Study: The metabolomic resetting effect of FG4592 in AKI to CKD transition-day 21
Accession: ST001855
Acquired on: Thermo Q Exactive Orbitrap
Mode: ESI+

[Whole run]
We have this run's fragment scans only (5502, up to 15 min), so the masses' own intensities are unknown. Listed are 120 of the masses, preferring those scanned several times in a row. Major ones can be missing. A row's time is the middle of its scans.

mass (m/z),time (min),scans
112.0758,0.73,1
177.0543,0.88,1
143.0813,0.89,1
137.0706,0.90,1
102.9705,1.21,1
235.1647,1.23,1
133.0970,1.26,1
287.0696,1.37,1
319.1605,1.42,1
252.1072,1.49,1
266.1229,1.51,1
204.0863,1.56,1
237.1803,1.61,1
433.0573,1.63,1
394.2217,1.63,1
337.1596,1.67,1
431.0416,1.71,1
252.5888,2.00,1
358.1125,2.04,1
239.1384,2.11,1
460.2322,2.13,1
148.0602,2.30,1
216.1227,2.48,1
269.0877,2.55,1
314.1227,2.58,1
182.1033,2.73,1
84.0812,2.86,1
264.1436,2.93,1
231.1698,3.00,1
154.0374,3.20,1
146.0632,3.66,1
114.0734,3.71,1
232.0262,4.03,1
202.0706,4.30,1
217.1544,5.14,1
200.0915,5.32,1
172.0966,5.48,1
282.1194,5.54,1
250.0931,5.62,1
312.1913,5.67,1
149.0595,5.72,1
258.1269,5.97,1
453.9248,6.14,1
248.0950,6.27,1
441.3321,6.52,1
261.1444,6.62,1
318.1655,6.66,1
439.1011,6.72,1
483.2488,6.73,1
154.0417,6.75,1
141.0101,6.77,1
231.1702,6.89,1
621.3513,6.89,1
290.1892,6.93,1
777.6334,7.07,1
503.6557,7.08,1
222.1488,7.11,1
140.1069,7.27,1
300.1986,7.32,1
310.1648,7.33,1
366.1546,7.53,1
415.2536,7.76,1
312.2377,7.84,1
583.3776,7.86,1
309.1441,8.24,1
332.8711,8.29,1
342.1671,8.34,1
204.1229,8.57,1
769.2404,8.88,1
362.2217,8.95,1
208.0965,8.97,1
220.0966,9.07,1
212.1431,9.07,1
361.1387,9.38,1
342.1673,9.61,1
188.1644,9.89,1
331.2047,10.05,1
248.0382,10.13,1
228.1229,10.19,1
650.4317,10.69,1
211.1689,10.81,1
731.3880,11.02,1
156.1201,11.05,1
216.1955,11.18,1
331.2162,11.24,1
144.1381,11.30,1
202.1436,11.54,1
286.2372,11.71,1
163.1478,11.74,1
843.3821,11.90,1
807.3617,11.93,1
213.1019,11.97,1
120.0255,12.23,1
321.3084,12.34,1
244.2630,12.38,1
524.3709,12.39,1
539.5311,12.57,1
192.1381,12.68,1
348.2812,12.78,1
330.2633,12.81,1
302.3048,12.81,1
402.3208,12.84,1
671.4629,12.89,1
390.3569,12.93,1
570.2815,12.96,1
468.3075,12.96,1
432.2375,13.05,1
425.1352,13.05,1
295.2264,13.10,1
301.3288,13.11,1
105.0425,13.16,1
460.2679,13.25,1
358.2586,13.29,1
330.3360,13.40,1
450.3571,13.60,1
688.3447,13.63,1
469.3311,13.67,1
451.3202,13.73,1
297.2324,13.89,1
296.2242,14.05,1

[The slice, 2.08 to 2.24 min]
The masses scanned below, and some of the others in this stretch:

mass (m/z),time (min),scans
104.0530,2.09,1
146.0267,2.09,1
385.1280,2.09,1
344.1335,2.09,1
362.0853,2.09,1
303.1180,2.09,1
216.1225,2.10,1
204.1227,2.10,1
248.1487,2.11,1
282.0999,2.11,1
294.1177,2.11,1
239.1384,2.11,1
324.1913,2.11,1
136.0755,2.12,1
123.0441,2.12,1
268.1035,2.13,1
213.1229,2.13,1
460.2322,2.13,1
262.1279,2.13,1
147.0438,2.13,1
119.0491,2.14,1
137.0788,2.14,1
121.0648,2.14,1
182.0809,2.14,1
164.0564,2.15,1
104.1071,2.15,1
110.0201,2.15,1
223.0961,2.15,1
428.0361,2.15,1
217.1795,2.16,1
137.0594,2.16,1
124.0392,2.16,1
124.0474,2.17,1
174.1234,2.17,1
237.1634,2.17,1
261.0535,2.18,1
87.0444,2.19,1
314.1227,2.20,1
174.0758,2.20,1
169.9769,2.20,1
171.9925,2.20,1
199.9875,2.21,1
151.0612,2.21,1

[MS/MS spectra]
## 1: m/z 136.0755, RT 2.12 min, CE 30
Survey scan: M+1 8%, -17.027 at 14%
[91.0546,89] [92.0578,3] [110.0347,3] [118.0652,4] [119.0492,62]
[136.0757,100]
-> Ion formula C8H10NO+; adduct and structure open. Possibly formed in the source.
Assigned peaks:
  91.0546 C7H7+ loss of CH3NO
  118.0652 C8H8N+ loss of H2O
  119.0492 C8H7O+ loss of NH3
  136.0757 C8H10NO+ precursor

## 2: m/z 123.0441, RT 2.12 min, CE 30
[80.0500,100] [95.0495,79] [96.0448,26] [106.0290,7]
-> Best ion formula, uncertain: C7H7O2+. Possibly formed in the source. The spectrum may be mixed.

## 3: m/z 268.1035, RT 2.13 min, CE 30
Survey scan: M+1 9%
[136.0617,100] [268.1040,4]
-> Tentatively Adenosine, Nc1ncnc2c1ncn2C1OC(CO)C(O)C1O or a related isomer (C10H13N5O4, [M+H]+).
Structure candidates for C10H13N5O4 [M+H]+, most likely first:
  Adenosine, Nc1ncnc2c1ncn2C1OC(CO)C(O)C1O, p=0.28
  none of these, p=0.72
Assigned peaks:
  136.0617 C5H6N5+
  268.1040 C10H14N5O4+ precursor

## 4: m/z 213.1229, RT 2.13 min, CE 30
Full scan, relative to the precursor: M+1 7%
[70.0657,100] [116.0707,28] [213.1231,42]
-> Tentatively Pro-Pro, O=C(O)C1CCCN1C(=O)C1CCCN1 or a related isomer (C10H16N2O3, [M+H]+). Class: Carboxylic acids and derivatives.
Assigned peaks:
  70.0657 C4H8N+
  116.0707 C5H10NO2+ loss of C5H7NO
  213.1231 C10H17N2O3+ precursor

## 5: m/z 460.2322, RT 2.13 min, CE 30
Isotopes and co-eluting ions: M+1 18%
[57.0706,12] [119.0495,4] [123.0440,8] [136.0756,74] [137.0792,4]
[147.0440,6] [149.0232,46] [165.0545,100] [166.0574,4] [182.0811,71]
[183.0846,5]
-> Fragments with one fitting formula: 136.0756 C8H10NO+, 123.0440 C7H7O2+.

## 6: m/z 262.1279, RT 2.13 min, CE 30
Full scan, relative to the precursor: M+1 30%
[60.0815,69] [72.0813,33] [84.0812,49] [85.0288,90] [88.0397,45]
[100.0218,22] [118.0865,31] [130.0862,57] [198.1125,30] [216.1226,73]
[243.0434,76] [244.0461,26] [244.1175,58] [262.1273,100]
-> Lipid: CAR 4:1;O2 (C11H19NO6, [M+H]+).
Assigned peaks:
  60.0815 C3H10N+
  72.0813 C4H10N+
  84.0812 C5H10N+
  85.0288 C4H5O2+
  88.0397 C3H6NO2+
  118.0865 C5H12NO2+
  130.0862 C6H12NO2+
  198.1125 C10H16NO3+ loss of CH2O2 + H2O
  216.1226 C10H18NO4+ loss of CH2O2
  244.1175 C11H18NO5+ loss of H2O
  262.1273 C11H20NO6+ precursor

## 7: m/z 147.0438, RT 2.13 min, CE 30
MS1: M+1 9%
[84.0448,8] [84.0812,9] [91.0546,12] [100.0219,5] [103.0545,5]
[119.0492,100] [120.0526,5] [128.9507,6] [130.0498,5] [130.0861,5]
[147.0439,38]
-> Ion formula C9H7O2+; adduct and structure open. Possibly formed in the source.
Assigned peaks:
  91.0546 C7H7+ loss of C2O2
  103.0545 C8H7+ loss of CO2
  119.0492 C8H7O+ loss of CO
  147.0439 C9H7O2+ precursor

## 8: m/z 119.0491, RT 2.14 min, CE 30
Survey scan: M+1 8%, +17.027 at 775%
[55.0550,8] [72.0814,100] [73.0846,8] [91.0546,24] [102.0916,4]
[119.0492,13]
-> Best ion formula, uncertain: C8H7O+. Possibly formed in the source. Much of the strong signal is not assigned to this ion.

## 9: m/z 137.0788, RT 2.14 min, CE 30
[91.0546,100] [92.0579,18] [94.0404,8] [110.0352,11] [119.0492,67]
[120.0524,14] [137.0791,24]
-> Ion formula C8H10NO+; adduct and structure open. What was isolated is the M+1 isotope of that ion. The spectrum may be mixed.

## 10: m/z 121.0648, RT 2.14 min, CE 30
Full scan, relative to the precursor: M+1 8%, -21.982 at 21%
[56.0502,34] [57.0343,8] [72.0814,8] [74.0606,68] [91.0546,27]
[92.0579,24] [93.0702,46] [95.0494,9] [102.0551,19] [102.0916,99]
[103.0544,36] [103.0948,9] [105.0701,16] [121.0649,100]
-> Best ion formula, uncertain: C8H9O+. This spectrum alone may not be enough to confirm it.

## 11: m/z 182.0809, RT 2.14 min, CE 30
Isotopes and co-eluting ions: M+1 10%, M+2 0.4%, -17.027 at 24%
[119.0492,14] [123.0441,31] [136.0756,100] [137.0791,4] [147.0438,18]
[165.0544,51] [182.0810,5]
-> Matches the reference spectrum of Tyrosine. Formula C9H11NO3, ion [M+H]+, structure NC(Cc1ccc(O)cc1)C(=O)O. Compound class: Organic acids and derivatives / Carboxylic acids and derivatives.
Assigned peaks:
  119.0492 C8H7O+ loss of CH5NO2
  123.0441 C7H7O2+ loss of C2H5NO
  136.0756 C8H10NO+ loss of CH2O2
  147.0438 C9H7O2+ loss of H2O + NH3
  165.0544 C9H9O3+ loss of NH3
  182.0810 C9H12NO3+ precursor

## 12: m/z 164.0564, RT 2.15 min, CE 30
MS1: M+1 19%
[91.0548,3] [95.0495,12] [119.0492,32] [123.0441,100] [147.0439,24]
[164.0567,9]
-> Fragments with one fitting formula: 123.0441 C7H7O2+, 95.0495 C6H7O+.

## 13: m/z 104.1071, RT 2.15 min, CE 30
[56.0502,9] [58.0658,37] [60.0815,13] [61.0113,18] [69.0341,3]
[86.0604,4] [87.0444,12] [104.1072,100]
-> Best structure, with high confidence: Choline, C[N+](C)(C)CCO (C5H14NO, [M]+). Class: Organonitrogen compounds.
Structure candidates for C5H14NO [M]+, most likely first:
  Choline, C[N+](C)(C)CCO, p=0.91
  none of these, p=0.09
Assigned peaks:
  56.0502 C3H6N+
  58.0658 C3H8N+ dimethyliminium
  60.0815 C3H10N+ protonated trimethylamine
  104.1072 C5H14NO+ precursor

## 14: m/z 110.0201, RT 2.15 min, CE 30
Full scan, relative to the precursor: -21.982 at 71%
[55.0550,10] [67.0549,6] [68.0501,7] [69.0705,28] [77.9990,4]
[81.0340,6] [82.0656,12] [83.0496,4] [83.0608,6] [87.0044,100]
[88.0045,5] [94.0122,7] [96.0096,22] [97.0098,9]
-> Unassigned.

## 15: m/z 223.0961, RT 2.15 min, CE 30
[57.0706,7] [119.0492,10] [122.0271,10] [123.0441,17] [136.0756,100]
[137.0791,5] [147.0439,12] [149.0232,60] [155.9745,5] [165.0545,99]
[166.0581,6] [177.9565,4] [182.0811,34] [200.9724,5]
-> Likely formula C12H14O4 ([M+H]+, ion C12H15O4+). The spectrum may be mixed.
Assigned peaks:
  57.0706 C4H9+
  119.0492 C8H7O+
  123.0441 C7H7O2+
  147.0439 C9H7O2+ loss of C3H8O2
  149.0232 C8H5O3+ loss of C4H10O
  165.0545 C9H9O3+ loss of C3H6O

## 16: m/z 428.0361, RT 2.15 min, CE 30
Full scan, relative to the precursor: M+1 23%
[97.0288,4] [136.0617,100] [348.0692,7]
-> [M+H]+ of C10H15N5O10P2; best candidate, uncertain: Adenosine 5'-diphosphate, Nc1ncnc2c1ncn2C1OC(COP(=O)(O)OP(=O)(O)O)C(O)C1O. Class: Purine nucleotides.
Structure candidates for C10H15N5O10P2 [M+H]+, most likely first:
  Adenosine 5'-diphosphate, Nc1ncnc2c1ncn2C1OC(COP(=O)(O)OP(=O)(O)O)C(O)C1O, p=0.69
  Adenosine 3',5'-diphosphate, Nc1ncnc2c1ncn2C1OC(COP(=O)(O)O)C(OP(=O)(O)O)C1O, p=0.05
  none of these, p=0.26
Assigned peaks:
  136.0617 C5H6N5+

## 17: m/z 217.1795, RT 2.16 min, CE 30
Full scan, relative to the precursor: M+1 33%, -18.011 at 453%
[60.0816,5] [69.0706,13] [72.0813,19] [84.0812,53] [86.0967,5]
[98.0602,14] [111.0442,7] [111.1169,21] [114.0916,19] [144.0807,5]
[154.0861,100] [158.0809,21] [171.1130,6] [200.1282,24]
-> Fragments with one fitting formula: 111.1169 C8H15+, 69.0706 C5H9+.

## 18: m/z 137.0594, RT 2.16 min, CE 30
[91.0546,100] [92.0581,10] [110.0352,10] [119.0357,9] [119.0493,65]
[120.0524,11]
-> Likely formula C8H8O2 ([M+H]+, ion C8H9O2+). The spectrum may be mixed.
Structure candidates for C8H8O2 [M+H]+, most likely first:
  3,4-Dihydroxystyrene, C=Cc1ccc(O)c(O)c1, p=0.16
  2-hydroxy-3-methylcyclohepta-2,4,6-trien-1-one, Cc1ccccc(=O)c1O, p=0.04
  2'-Hydroxyacetophenone, CC(=O)c1ccccc1O, p=0.03
  Phenylacetic acid, O=C(O)Cc1ccccc1, p=0.03
  none of these, p=0.74
Assigned peaks:
  91.0546 C7H7+ loss of CH2O2
  119.0493 C8H7O+ loss of H2O

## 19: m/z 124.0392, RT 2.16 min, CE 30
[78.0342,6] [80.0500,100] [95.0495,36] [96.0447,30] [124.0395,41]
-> Tentatively nicotinic acid, O=C(O)c1cccnc1 or a related isomer (C6H5NO2, [M+H]+). The spectrum may be mixed.
Structure candidates for C6H5NO2 [M+H]+, most likely first:
  nicotinic acid, O=C(O)c1cccnc1, p=0.43
  Isonicotinic acid, O=C(O)c1ccncc1, p=0.06
  1,4-dihydrofuro[3,4-b]pyrrol-6-one, O=C1OCc2cc[nH]c21, p=0.05
  none of these, p=0.46
Assigned peaks:
  78.0342 C5H4N+ loss of CH2O2
  80.0500 C5H6N+ loss of CO2
  96.0447 C5H6NO+ loss of CO
  124.0395 C6H6NO2+ precursor

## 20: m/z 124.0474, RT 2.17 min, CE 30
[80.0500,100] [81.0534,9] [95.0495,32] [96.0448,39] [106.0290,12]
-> Best ion formula, uncertain: C7H7O2+. What was isolated is the M+1 isotope of that ion. The spectrum may be mixed.

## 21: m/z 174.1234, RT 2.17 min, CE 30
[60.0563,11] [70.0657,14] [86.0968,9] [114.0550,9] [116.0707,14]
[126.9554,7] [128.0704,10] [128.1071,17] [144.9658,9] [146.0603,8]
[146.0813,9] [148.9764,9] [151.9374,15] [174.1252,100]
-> Best ion formula, uncertain: C7H16N3O2+. The spectrum may be mixed.

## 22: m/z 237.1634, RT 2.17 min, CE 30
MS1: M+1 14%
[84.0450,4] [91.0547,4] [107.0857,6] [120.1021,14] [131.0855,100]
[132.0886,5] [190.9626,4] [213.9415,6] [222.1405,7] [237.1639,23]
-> Ion formula C18H21+; adduct and structure open. This scan alone may not settle the call.
Assigned peaks:
  91.0547 C7H7+
  107.0857 C8H11+
  131.0855 C10H11+
  237.1639 C18H21+ precursor

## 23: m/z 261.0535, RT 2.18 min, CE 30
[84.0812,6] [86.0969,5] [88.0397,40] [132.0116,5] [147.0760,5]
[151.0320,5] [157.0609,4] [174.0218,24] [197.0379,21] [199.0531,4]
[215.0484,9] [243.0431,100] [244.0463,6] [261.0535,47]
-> Ion formula C9H13N2O5S+; adduct and structure open. Class: Carboxylic acids and derivatives.
Assigned peaks:
  84.0812 C5H10N+
  88.0397 C3H6NO2+
  132.0116 C4H6NO2S+
  147.0760 C5H11N2O3+
  151.0320 C7H7N2S+
  157.0609 C6H9N2O3+
  174.0218 C6H8NO3S+ loss of C3H5NO2
  197.0379 C8H9N2O2S+ loss of CH2O2 + H2O
  199.0531 C8H11N2O2S+ loss of CH2O3
  215.0484 C8H11N2O3S+ loss of CH2O2
  243.0431 C9H11N2O4S+ loss of H2O
  261.0535 C9H13N2O5S+ precursor

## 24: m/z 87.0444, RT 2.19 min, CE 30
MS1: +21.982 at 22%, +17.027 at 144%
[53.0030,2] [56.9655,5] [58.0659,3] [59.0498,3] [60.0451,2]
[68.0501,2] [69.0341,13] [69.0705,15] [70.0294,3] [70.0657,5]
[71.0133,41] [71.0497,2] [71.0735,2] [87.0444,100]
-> Precursor loses H2O to 69.0341. Fragments with one fitting formula: 71.0133 C3H3O2+, 69.0341 C4H5O+, 59.0498 C3H7O+.

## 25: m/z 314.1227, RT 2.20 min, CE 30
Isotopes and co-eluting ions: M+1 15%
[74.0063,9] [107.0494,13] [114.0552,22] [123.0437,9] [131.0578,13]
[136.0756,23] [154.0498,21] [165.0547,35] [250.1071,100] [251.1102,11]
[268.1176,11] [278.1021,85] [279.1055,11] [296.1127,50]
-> Likely formula C14H19NO7 ([M+H]+, ion C14H20NO7+). Class: Carboxylic acids and derivatives.
Structure candidates for C14H19NO7 [M+H]+, most likely first:
  O=C(O)C(Cc1ccc(O)cc1)NCC1(O)OCC(O)C1O (in silico), p=0.13
  O=C(O)C(Cc1ccc(O)cc1)NCC(=O)C(O)C(O)CO (in silico), p=0.06
  none of these, p=0.81
Assigned peaks:
  107.0494 C7H7O+
  114.0552 C5H8NO2+
  123.0437 C7H7O2+
  136.0756 C8H10NO+
  154.0498 C7H8NO3+
  165.0547 C9H9O3+
  250.1071 C13H16NO4+ loss of CH2O2 + H2O
  268.1176 C13H18NO5+ loss of CH2O2
  278.1021 C14H16NO5+ loss of 2 H2O
  296.1127 C14H18NO6+ loss of H2O

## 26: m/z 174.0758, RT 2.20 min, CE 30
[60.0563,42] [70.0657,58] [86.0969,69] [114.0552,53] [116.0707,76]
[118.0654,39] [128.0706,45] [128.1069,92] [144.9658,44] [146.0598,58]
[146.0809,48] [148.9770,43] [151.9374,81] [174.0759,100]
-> Likely formula C7H11NO4 ([M+H]+, ion C7H12NO4+). The spectrum may be mixed.
Assigned peaks:
  70.0657 C4H8N+
  86.0969 C5H12N+ loss of C2O4
  114.0552 C5H8NO2+ loss of C2H4O2
  116.0707 C5H10NO2+ loss of C2H2O2
  128.0706 C6H10NO2+ loss of CH2O2
  146.0809 C6H12NO3+ loss of CO
  174.0759 C7H12NO4+ precursor

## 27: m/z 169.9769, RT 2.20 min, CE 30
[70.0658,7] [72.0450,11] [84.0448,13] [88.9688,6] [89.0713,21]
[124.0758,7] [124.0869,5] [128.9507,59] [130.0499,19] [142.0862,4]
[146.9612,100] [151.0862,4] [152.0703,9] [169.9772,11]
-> Probably not a sample metabolite as such: iron adduct ion, FeC4H6N2O2+.

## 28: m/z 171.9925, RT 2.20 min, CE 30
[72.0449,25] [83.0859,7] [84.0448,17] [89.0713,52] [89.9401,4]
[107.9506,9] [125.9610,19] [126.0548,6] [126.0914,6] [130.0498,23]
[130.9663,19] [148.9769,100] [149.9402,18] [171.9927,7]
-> Reads as inorganic or metal-containing ion.

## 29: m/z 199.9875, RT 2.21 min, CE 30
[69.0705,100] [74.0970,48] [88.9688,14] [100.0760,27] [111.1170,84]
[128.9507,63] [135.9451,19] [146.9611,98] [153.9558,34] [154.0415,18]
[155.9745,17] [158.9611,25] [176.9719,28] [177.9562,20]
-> Probably not a sample metabolite as such: iron adduct ion, FeC5H8N2O3+.

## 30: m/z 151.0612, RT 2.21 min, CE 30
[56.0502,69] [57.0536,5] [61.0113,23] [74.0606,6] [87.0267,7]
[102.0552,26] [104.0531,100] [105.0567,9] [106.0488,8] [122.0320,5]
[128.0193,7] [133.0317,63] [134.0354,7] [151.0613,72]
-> Best ion formula, uncertain: C6H7N4O+. The spectrum may be mixed.

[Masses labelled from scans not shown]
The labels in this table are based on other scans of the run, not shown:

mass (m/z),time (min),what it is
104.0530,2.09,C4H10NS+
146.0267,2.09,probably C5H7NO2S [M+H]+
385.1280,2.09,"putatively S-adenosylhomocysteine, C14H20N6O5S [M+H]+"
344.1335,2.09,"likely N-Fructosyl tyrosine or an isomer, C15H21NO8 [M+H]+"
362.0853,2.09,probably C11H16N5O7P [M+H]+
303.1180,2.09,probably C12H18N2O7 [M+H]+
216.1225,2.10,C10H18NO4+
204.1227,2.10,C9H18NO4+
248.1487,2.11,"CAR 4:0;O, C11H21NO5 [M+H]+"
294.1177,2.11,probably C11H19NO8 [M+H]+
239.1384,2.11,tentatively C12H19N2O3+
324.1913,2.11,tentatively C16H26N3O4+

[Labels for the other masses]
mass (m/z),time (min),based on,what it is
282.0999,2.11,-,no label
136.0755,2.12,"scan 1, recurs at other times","C8H10NO+ (perhaps background, or a peak's tail)"
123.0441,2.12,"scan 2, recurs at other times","tentatively C7H7O2+ (the spectrum may be mixed) (perhaps background, or a peak's tail)"
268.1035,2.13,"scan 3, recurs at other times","tentatively Adenosine or an isomer, C10H13N5O4 [M+H]+ (perhaps background, or a peak's tail)"
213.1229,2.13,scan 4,"tentatively Pro-Pro or an isomer, C10H16N2O3 [M+H]+"
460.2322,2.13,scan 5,no label
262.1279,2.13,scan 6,"CAR 4:1;O2, C11H19NO6 [M+H]+"
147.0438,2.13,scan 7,C9H7O2+
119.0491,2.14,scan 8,tentatively C8H7O+ (the spectrum may be mixed)
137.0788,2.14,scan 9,perhaps an isotope peak of C8H10NO+
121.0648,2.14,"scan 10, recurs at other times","tentatively C8H9O+ (perhaps background, or a peak's tail)"
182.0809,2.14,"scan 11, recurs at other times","putatively Tyrosine, C9H11NO3 [M+H]+ (perhaps background, or a peak's tail)"
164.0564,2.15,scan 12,no label
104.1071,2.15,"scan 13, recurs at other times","Choline, C5H14NO [M]+ (perhaps background, or a peak's tail)"
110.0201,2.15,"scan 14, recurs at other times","no label (perhaps background, or a peak's tail)"
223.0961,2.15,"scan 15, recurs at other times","probably C12H14O4 [M+H]+ (the spectrum may be mixed) (perhaps background, or a peak's tail)"
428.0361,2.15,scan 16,"tentatively Adenosine 5'-diphosphate, C10H15N5O10P2 [M+H]+"
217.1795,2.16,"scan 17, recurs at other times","no label (perhaps background, or a peak's tail)"
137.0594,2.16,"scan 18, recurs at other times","probably C8H8O2 [M+H]+ (the spectrum may be mixed) (perhaps background, or a peak's tail)"
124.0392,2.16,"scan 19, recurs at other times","tentatively nicotinic acid or an isomer, C6H5NO2 [M+H]+ (the spectrum may be mixed) (perhaps background, or a peak's tail)"
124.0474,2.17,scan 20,perhaps an isotope peak of C7H7O2+
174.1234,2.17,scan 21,tentatively C7H16N3O2+ (the spectrum may be mixed)
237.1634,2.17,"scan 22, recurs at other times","probably C18H21+ (perhaps background, or a peak's tail)"
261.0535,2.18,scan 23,C9H13N2O5S+
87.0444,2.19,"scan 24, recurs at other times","no label (perhaps background, or a peak's tail)"
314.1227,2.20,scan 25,probably C14H19NO7 [M+H]+
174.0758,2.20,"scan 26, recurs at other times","probably C7H11NO4 [M+H]+ (the spectrum may be mixed) (perhaps background, or a peak's tail)"
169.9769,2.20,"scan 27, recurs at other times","probably an iron adduct ion (perhaps background, or a peak's tail)"
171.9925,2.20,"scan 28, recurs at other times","probably an inorganic or metal-containing ion (perhaps background, or a peak's tail)"
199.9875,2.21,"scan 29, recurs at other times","probably an iron adduct ion (perhaps background, or a peak's tail)"
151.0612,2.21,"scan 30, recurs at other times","tentatively C6H7N4O+ (the spectrum may be mixed) (perhaps background, or a peak's tail)"